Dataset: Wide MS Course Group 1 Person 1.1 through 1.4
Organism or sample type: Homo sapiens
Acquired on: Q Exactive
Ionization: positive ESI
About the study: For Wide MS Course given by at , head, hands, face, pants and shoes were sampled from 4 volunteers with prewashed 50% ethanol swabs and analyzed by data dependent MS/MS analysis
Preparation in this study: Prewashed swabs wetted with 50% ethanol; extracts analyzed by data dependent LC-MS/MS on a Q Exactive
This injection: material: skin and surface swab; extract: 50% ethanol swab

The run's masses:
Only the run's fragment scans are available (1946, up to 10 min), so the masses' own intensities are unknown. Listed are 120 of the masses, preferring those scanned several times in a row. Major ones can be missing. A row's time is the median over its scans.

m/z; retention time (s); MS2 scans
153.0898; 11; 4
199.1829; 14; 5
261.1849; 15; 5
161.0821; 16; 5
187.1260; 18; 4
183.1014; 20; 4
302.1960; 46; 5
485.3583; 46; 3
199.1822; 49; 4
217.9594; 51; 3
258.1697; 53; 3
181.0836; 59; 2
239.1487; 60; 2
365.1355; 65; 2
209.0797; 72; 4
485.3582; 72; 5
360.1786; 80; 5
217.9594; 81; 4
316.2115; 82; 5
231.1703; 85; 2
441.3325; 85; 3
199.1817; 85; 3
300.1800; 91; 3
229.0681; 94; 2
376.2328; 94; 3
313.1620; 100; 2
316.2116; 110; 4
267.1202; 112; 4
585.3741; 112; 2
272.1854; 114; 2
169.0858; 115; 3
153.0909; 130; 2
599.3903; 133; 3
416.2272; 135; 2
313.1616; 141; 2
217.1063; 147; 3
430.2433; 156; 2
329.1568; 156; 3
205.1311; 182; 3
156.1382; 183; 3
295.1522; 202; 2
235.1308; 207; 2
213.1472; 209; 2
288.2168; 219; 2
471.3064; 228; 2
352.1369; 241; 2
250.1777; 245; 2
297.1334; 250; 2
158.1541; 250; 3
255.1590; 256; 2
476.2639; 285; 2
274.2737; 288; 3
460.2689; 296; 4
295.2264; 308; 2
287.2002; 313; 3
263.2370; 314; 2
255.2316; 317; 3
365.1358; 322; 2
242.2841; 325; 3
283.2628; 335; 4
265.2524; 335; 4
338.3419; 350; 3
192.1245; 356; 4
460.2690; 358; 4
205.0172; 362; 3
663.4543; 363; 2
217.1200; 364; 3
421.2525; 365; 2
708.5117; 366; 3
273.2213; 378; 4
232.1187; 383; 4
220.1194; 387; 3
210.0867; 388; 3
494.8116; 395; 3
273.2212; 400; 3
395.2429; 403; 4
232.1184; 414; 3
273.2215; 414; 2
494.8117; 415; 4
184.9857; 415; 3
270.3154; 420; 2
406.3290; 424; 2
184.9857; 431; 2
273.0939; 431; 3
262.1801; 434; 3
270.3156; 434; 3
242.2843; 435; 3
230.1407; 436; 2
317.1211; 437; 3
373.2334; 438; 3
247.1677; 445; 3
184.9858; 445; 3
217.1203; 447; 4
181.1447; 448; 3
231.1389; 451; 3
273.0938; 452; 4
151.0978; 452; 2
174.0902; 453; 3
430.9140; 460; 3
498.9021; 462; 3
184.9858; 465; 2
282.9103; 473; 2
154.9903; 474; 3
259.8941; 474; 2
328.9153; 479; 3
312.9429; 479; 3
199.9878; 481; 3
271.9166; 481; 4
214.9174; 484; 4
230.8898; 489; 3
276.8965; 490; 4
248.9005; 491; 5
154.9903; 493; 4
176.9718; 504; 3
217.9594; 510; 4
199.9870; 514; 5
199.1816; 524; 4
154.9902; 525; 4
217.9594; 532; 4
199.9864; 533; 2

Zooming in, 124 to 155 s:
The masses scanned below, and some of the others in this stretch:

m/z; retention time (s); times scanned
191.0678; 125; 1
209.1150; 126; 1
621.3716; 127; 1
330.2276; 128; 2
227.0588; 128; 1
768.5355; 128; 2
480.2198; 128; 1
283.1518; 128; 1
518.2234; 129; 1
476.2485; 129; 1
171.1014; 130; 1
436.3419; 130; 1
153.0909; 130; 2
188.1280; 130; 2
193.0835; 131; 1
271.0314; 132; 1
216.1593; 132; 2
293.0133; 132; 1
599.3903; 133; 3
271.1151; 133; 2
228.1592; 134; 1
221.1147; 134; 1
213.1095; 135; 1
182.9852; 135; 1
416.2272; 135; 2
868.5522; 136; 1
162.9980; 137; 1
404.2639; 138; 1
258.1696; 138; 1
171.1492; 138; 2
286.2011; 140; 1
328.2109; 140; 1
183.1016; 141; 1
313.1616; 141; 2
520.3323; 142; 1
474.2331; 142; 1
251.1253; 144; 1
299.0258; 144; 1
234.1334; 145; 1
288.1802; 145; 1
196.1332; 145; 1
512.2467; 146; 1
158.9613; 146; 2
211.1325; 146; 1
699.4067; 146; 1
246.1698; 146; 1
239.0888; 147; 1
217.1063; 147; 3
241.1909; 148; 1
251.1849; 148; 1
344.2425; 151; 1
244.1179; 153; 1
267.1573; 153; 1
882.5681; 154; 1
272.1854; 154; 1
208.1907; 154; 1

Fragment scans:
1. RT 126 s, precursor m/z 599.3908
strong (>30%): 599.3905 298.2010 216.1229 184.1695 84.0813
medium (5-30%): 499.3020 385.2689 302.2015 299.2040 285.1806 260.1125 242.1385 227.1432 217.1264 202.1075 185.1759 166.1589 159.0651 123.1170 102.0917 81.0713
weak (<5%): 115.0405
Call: Ion formula probably C31H55N2O9+. Estimated probability 0.67.
Peak assignments: 599.3905 precursor | 499.3020 C25H43N2O8+ | 298.2010 C16H28NO4+ | 285.1806 C14H25N2O4+ | 242.1385 C12H20NO4+ | 227.1432 C16H19O+ | 216.1229 C10H18NO4+ | 202.1075 C9H16NO4+ | 184.1695 C11H22NO+ | 166.1589 C11H20N+ | 159.0651 C7H11O4+ | 123.1170 C9H15+ | 102.0917 C5H12NO+ | 84.0813 C5H10N+

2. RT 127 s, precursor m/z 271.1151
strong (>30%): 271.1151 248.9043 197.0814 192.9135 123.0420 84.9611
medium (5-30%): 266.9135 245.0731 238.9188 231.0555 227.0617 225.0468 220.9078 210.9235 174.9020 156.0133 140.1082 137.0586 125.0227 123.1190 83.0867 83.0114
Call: Ion formula probably C11H20NaO6+.

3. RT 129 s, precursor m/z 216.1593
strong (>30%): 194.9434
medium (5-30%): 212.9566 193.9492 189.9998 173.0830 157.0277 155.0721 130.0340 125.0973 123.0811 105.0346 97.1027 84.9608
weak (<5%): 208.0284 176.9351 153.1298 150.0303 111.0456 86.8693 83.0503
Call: Ion formula probably C11H22NO3+. A better scan would help confirm this. Some main peaks are unassigned, so the spectrum may be mixed.

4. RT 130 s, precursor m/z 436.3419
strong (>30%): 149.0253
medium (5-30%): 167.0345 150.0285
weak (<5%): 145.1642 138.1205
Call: Ion formula probably C26H46NO4+. A better scan would help confirm this.

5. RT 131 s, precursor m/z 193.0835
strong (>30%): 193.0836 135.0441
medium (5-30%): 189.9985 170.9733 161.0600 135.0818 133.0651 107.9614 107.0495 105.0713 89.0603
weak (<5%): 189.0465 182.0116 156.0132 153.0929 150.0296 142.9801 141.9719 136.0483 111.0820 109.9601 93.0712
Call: Composition C9H14NaO3+; not identified further. Another ion of the same compound would help confirm this.

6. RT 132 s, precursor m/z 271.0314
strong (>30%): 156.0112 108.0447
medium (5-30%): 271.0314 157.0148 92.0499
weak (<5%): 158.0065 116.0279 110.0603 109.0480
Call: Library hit: sulfamethizole; C9H10N4O2S2; [M+H]+; c1cc(S(=O)(=O)Nc2nnc(C)s2)ccc1N. Compound class: Benzenoids / Benzene and substituted derivatives.
Peak assignments: 271.0314 precursor | 156.0112 C6H6NO2S+ | 116.0279 C3H6N3S+ | 108.0447 C6H6NO+ | 92.0499 C6H6N+

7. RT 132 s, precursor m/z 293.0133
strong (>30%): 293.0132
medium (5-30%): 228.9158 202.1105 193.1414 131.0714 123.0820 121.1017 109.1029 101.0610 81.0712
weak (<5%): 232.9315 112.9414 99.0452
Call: Appears at about the same time as scan 6, and together they fit one molecule, C9H10N4O2S2, as [M+H]+ there and [M+Na]+ here. That would make the ion C9H10N4NaO2S2+.

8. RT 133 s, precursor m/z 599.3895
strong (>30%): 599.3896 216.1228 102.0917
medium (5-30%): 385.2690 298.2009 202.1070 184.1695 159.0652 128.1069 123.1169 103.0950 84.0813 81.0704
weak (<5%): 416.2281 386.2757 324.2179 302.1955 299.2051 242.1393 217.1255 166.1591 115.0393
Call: Low-mass fragments fit 123.1169 C9H15+, 102.0917 C5H12NO+, 84.0813 C5H10N+, 81.0704 C6H9+.

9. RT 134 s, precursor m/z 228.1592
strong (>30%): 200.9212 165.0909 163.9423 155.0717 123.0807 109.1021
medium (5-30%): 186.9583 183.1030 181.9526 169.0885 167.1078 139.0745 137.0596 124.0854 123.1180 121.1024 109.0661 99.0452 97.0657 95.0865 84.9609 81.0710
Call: Composition C12H22NO3+; not identified further. Estimated probability 0.90.
Peak assignments: 183.1030 C10H15O3+ | 167.1078 C10H15O2+ | 165.0909 C10H13O2+ | 155.0717 C8H11O3+ | 123.1180 C9H15+ | 123.0807 C8H11O+ | 121.1024 C9H13+ | 109.1021 C8H13+ | 109.0661 C7H9O+ | 99.0452 C5H7O2+ | 97.0657 C6H9O+ | 95.0865 C7H11+ | 81.0710 C6H9+

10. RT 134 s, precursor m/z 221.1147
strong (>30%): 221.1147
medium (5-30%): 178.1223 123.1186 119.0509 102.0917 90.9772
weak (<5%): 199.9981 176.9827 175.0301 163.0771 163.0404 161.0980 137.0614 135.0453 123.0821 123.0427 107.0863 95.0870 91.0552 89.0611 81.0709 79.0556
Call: Ion formula probably C11H18NaO3+. Another ion of the same compound would help confirm this.

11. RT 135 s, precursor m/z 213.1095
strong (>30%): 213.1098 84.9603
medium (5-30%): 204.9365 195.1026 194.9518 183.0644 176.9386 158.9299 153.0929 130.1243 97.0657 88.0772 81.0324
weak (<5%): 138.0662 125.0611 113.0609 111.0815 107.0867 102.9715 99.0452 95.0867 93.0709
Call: Low-mass fragments fit 138.0662 C6H8N3O+.

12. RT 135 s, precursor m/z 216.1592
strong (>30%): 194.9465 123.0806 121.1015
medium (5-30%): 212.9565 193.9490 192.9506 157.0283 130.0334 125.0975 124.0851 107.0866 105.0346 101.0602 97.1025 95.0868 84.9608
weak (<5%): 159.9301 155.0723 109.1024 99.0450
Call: Ion C11H22NO3+, likely [M+NH4]+ of C11H18O3; structure open. Estimated probability 0.81.
Peak assignments: 123.0806 C8H11O+ | 121.1015 C9H13+ | 109.1024 C8H13+ | 107.0866 C8H11+ | 105.0346 C7H5O+ | 101.0602 C5H9O2+ | 99.0450 C5H7O2+

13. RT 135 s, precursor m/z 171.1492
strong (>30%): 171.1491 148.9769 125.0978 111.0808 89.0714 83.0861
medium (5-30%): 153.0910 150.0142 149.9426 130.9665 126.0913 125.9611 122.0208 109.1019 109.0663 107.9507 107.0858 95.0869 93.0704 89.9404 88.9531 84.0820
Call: Ion formula probably C9H19N2O+.

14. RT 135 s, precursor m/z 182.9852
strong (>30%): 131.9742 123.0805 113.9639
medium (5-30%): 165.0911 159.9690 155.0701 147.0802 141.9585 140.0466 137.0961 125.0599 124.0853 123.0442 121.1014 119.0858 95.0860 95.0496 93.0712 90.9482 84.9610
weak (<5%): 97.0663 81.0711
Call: Reads as iron adduct ion (FeC5H7N2O2+). A better scan would help confirm this. Estimated probability 0.92.

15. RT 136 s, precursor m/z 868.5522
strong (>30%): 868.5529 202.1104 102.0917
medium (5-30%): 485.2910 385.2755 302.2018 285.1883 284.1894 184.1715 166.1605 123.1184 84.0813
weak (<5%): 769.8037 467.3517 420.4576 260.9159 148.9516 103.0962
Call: Low-mass fragments fit 102.0917 C5H12NO+, 84.0813 C5H10N+.

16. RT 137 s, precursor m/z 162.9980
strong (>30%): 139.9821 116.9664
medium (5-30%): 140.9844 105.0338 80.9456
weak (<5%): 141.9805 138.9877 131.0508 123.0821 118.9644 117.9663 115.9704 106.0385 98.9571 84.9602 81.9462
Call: Likely inorganic or metal-containing ion. Estimated probability 0.80.

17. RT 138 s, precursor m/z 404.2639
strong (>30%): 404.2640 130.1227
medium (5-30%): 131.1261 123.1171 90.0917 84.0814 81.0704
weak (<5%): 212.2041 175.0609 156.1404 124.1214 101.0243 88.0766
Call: Ion formula probably C20H38NO7+. Estimated probability 0.61.
Peak assignments: 404.2640 precursor | 130.1227 C7H16NO+ | 123.1171 C9H15+ | 90.0917 C4H12NO+ | 84.0814 C5H10N+ | 81.0704 C6H9+

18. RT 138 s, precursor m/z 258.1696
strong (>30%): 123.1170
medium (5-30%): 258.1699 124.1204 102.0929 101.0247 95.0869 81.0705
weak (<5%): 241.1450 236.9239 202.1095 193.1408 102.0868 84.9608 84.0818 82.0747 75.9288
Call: Ion formula probably C13H24NO4+. Another ion of the same compound would help confirm this. Estimated probability 0.74.
Peak assignments: 258.1699 precursor | 123.1170 C9H15+ | 81.0705 C6H9+

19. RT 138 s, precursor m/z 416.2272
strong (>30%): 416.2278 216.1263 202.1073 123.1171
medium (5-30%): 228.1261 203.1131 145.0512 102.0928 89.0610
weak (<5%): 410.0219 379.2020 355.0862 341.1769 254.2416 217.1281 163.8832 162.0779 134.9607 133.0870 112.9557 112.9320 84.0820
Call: Ion C20H34NO8+, likely [M+H]+ of C20H33NO8; structure open. A better scan would help confirm this. Estimated probability 0.88.
Peak assignments: 416.2278 precursor | 202.1073 C9H16NO4+ | 133.0870 C6H13O3+ | 123.1171 C9H15+ | 84.0820 C5H10N+

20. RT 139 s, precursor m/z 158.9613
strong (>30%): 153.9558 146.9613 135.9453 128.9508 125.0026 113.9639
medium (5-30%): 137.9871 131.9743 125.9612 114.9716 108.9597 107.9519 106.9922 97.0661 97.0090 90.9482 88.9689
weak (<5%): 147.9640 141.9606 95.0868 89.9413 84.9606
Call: Likely salt cluster ion. Estimated probability 0.80.

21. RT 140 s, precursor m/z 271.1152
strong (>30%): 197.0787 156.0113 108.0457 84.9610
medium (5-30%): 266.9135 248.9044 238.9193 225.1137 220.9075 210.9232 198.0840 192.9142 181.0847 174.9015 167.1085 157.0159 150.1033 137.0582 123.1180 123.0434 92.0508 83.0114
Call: Low-mass fragments fit 150.1033 C8H12N3+.

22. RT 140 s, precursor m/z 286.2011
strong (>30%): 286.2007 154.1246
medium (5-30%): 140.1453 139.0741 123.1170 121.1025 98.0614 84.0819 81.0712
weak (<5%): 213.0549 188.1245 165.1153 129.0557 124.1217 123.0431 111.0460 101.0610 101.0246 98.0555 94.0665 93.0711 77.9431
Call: Ion formula probably C15H28NO4+.

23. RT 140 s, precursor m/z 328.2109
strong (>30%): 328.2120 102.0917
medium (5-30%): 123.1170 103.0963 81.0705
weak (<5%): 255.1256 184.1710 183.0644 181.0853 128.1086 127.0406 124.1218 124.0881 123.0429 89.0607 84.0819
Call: Low-mass fragments fit 123.1170 C9H15+, 102.0917 C5H12NO+, 81.0705 C6H9+. Candidate ion formulas, none certain: C17H30NO5+, score 0.31.

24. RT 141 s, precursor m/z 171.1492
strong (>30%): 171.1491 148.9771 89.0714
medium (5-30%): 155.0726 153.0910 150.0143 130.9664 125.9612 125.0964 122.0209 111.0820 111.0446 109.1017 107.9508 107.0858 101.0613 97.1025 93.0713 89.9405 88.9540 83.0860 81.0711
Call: Ion formula probably C9H19N2O+. Some main peaks are unassigned, so the spectrum may be mixed.

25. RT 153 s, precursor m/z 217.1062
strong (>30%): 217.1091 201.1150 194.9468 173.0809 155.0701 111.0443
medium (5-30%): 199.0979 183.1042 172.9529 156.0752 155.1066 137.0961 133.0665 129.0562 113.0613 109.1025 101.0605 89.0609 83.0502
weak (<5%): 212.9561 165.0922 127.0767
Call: [M+H]+ of C10H16O5; best candidate, uncertain: Lactone G (AA-DEG), O=C1CCCCC(=O)OCCOCCO1. A better scan would help confirm this. Estimated probability 0.56.
Peak assignments: 217.1091 precursor | 199.0979 C10H15O4+ | 173.0809 C8H13O4+ | 155.1066 C9H15O2+ | 155.0701 C8H11O3+ | 137.0961 C9H13O+ | 127.0767 C7H11O2+ | 111.0443 C6H7O2+ | 109.1025 C8H13+ | 101.0605 C5H9O2+ | 89.0609 C4H9O2+ | 83.0502 C5H7O+
Candidates for C10H16O5 [M+H]+, with the chance of each: Lactone G (AA-DEG), O=C1CCCCC(=O)OCCOCCO1: 0.56 | none of these: 0.44

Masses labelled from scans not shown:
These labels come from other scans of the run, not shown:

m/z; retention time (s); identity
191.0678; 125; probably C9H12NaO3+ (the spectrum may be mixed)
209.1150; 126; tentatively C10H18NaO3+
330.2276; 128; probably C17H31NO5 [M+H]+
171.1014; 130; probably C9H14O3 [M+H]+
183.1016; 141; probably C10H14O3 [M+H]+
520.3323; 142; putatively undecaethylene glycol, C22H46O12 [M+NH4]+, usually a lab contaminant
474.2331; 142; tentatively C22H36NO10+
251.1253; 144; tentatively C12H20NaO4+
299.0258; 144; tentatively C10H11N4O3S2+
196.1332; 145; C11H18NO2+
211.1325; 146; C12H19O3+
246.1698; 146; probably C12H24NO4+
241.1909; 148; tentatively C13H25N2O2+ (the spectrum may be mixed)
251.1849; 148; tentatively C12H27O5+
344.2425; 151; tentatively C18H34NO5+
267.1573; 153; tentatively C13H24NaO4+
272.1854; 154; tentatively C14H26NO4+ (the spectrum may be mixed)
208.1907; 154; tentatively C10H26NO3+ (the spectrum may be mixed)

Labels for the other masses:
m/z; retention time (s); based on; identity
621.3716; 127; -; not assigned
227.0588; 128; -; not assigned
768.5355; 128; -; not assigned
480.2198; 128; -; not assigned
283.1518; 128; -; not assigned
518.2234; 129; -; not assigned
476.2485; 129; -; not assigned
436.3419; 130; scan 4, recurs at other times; tentatively C26H46NO4+ (perhaps background, or a peak's tail)
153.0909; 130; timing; probably [M+H-H2O]+ of the molecule that gives 171.1014 (C9H14O3)
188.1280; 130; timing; probably [M+NH4]+ of the molecule that gives 171.1014 (C9H14O3)
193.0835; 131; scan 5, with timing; probably [M+Na]+ of the molecule that gives 171.1014 (C9H14O3)
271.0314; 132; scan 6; putatively sulfamethizole, C9H10N4O2S2 [M+H]+, often an added standard
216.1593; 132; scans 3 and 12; probably C11H18O3 [M+NH4]+
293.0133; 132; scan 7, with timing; probably [M+Na]+ of the molecule that gives 271.0314 (putatively sulfamethizole), often an added standard
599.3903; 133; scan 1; tentatively C31H55N2O9+
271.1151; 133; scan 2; tentatively C11H20NaO6+
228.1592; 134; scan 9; C12H22NO3+
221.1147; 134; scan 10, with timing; probably [M+Na]+ of the molecule that gives 216.1593 (C11H18O3)
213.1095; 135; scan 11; not assigned
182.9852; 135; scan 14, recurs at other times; probably an iron adduct ion (perhaps background, or a peak's tail)
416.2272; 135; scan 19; probably C20H33NO8 [M+H]+
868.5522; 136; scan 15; not assigned
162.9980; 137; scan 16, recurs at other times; probably an inorganic or metal-containing ion (perhaps background, or a peak's tail)
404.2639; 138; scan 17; tentatively C20H38NO7+
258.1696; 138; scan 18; tentatively C13H24NO4+
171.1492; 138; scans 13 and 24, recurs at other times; tentatively C9H19N2O+ (perhaps background, or a peak's tail)
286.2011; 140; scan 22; tentatively C15H28NO4+
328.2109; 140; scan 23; not assigned
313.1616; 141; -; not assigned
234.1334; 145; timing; probably [M+NH4]+ of the molecule that gives 217.1063 (tentatively Lactone G (AA-DEG)), usually a lab contaminant
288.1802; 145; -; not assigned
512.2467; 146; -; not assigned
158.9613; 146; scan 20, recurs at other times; probably a salt cluster ion (perhaps background, or a peak's tail)
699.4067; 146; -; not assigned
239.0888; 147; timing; probably [M+Na]+ of the molecule that gives 217.1063 (tentatively Lactone G (AA-DEG)), usually a lab contaminant
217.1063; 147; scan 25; tentatively Lactone G (AA-DEG), C10H16O5 [M+H]+, usually a lab contaminant
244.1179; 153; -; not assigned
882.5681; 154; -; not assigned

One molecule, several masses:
- At 130 s, 4 masses probably come from one molecule, C9H14O3: 171.1014 [M+H]+, 193.0835 [M+Na]+, 188.1280 [M+NH4]+ and 153.0909 [M+H-H2O]+.
- At 132 s, 2 masses probably come from one molecule, putatively sulfamethizole (C9H10N4O2S2), often an added standard: 271.0314 [M+H]+ and 293.0133 [M+Na]+.
- At 132 s, 2 masses probably come from one molecule, C11H18O3: 216.1593 [M+NH4]+ and 221.1147 [M+Na]+.
- At 147 s, 3 masses probably come from one molecule, tentatively Lactone G (AA-DEG) (C10H16O5), usually a lab contaminant: 217.1063 [M+H]+, 239.0888 [M+Na]+ and 234.1334 [M+NH4]+.